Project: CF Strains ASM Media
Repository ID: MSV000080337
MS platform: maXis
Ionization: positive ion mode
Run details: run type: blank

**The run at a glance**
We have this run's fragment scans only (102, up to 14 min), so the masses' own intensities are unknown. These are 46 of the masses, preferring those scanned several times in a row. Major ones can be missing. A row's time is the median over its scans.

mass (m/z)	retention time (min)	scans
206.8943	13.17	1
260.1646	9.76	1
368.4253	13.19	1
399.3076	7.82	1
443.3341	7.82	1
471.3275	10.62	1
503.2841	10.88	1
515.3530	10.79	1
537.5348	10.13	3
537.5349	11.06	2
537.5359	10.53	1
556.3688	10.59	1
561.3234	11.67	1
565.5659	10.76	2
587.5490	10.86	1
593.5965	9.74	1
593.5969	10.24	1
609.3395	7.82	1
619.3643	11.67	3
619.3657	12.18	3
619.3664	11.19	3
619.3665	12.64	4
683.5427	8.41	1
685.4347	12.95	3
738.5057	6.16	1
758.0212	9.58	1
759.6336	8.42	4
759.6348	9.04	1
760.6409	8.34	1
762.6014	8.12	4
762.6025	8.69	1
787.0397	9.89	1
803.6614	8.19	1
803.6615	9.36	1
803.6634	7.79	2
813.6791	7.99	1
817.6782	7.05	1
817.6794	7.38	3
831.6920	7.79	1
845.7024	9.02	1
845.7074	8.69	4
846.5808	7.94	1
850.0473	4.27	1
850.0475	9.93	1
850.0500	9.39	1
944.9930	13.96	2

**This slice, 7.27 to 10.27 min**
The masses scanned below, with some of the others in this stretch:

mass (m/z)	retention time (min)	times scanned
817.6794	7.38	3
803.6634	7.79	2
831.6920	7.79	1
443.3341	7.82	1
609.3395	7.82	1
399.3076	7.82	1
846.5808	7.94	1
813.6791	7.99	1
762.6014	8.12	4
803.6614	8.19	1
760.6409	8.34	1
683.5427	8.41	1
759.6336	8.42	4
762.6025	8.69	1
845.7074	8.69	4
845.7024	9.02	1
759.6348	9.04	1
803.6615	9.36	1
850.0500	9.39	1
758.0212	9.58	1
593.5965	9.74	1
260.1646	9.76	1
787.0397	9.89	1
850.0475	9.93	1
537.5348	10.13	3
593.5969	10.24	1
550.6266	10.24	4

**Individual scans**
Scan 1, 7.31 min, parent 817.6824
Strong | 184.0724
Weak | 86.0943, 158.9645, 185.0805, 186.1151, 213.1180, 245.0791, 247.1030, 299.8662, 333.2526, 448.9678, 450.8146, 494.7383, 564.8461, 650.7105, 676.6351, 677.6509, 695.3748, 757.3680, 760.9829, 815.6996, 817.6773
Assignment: A weak lead: PC O-38:2, C46H90NO7P, [M+NH4]+. Estimated probability 0.57.
Peaks:
817.6773 = C46H94N2O7P+ precursor
676.6351 = C40H87NO4P+
185.0805 = C9H13O4+
184.0724 = C5H15NO4P+

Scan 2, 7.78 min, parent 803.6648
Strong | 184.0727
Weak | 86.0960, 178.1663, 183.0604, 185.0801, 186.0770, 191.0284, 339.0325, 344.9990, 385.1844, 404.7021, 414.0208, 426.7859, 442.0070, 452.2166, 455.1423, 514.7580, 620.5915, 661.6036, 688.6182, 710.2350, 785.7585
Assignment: Best ion formula, uncertain: C45H92N2O7P+.
Peaks:
185.0801 = C9H13O4+
184.0727 = C5H15NO4P+
86.0960 = C5H12N+

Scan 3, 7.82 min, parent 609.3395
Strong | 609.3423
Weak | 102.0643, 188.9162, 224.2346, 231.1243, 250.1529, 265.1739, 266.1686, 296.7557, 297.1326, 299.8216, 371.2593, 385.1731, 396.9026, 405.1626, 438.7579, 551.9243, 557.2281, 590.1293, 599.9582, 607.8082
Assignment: Best ion formula, uncertain: C34H50NaO8+. This ion alone may not settle the call.

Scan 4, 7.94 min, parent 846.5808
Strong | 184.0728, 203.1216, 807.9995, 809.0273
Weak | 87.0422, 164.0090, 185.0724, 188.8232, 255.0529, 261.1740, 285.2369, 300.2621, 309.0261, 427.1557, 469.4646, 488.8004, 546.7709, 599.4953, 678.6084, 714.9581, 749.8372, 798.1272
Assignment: Best ion formula, uncertain: C47H86KNO7P+. This ion alone may not settle the call.

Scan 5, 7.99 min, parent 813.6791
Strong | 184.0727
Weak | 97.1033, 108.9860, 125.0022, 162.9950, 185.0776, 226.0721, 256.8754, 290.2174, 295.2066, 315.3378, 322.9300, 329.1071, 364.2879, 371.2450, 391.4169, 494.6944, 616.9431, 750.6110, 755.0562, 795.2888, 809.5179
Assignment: Best ion formula, uncertain: C47H94N2O6P+. Estimated probability 0.57.
Peaks:
750.6110 = C45H85NO5P+
315.3378 = C19H43N2O+
295.2066 = C21H27O+
184.0727 = C5H15NO4P+

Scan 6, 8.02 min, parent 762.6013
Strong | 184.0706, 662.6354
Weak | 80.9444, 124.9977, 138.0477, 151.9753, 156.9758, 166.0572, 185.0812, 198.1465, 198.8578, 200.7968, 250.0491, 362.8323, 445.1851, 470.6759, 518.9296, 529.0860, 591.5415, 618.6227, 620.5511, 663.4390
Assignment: The ion is C42H85NO8P+.

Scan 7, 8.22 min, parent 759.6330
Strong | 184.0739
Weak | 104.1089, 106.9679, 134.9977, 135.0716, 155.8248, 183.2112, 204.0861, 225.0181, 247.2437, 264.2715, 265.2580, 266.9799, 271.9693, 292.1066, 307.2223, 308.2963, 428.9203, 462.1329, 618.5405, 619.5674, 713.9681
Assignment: A weak lead: SM 38:1;O2, C43H87N2O6P, [M+H]+. Estimated probability 0.57.
Peaks:
308.2963 = C20H38NO+
247.2437 = C18H31+
184.0739 = C5H15NO4P+
183.2112 = C13H27+

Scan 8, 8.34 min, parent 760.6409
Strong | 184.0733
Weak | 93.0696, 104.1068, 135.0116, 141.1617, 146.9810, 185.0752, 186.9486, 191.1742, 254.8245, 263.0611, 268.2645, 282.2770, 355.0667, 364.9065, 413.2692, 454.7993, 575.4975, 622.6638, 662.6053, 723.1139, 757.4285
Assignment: A weak lead: SM 38:1;O2, C43H87N2O6P, [M+H]+. What was isolated is the M+1 isotope of that ion. Estimated probability 0.66.

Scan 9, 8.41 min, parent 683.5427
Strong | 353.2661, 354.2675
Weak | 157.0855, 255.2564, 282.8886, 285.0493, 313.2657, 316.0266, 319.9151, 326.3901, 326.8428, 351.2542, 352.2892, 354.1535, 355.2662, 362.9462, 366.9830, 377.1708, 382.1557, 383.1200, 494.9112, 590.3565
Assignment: The ion is C38H76NaO8+. A better scan would help confirm this.

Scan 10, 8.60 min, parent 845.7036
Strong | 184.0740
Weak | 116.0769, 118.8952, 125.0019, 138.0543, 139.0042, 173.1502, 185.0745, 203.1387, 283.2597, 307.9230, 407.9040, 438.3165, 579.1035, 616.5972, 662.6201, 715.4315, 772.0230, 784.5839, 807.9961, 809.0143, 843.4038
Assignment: A weak lead: PC O-40:2, C48H94NO7P, [M+NH4]+. A better scan would help confirm this. Estimated probability 0.69.
Peaks:
203.1387 = C9H19N2O3+
184.0740 = C5H15NO4P+
138.0543 = C7H8NO2+

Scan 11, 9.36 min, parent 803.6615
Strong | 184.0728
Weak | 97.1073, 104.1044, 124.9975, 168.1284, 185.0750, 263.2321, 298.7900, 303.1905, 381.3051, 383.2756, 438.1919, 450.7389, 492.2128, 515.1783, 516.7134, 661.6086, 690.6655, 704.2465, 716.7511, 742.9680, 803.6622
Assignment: Best ion formula, uncertain: C45H92N2O7P+. Estimated probability 0.74.
Peaks:
803.6622 = C45H92N2O7P+ precursor
263.2321 = C13H31N2O3+
184.0728 = C5H15NO4P+
124.9975 = C4HN2O3+

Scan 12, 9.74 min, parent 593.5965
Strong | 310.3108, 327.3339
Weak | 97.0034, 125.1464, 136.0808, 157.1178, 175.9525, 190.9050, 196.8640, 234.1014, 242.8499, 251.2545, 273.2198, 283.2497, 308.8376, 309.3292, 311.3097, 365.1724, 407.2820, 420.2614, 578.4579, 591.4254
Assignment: Ion C38H77N2O2+, likely [M+H]+ of C38H76N2O2; structure open.

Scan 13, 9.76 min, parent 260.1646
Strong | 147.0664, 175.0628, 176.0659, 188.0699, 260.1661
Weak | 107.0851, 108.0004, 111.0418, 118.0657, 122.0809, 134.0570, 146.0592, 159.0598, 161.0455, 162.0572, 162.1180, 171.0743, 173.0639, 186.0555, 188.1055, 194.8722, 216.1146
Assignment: Ion C16H22NO2+, likely [M+H]+ of C16H21NO2; structure open.

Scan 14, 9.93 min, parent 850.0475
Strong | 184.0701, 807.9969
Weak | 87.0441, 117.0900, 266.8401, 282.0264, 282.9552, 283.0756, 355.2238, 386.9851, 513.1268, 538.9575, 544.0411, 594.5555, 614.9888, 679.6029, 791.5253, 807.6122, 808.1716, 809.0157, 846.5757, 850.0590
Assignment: Losses from the precursor: C3H6 to 807.9969. Fragments with one fitting formula: 87.0441 C4H7O2+.

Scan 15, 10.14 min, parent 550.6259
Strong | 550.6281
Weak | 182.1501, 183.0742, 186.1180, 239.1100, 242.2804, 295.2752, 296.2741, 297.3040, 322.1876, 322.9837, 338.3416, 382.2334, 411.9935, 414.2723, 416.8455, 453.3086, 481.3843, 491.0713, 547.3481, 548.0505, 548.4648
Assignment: Best ion formula, uncertain: C38H80N+. A better scan would help confirm this. Some main peaks are unassigned, so the spectrum may be mixed.

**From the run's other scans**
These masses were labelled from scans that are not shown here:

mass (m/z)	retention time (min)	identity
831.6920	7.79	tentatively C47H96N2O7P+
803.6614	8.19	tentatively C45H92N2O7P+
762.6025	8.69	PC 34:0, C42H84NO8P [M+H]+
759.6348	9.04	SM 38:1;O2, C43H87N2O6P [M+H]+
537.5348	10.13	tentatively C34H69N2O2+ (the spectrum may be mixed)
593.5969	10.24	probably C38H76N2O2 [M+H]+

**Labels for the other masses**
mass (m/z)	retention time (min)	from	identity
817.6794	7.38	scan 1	tentatively PC O-38:2, C46H90NO7P [M+NH4]+
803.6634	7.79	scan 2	tentatively C45H92N2O7P+
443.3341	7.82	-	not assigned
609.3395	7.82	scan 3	tentatively C34H50NaO8+
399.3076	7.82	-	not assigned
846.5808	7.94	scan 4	tentatively C47H86KNO7P+
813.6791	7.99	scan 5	tentatively C47H94N2O6P+
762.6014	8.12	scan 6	probably C42H85NO8P+
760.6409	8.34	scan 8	perhaps an isotope peak of C43H88N2O6P+
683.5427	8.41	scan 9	probably C38H76NaO8+
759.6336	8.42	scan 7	tentatively SM 38:1;O2, C43H87N2O6P [M+H]+
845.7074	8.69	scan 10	tentatively PC O-40:2, C48H94NO7P [M+NH4]+
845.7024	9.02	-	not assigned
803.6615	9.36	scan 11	tentatively C45H92N2O7P+
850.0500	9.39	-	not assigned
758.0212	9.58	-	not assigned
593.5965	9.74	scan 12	probably C38H76N2O2 [M+H]+
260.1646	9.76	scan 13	probably C16H21NO2 [M+H]+
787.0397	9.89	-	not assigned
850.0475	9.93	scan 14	not assigned
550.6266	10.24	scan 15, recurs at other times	tentatively C38H80N+ (the spectrum may be mixed) (perhaps background, or a peak's tail)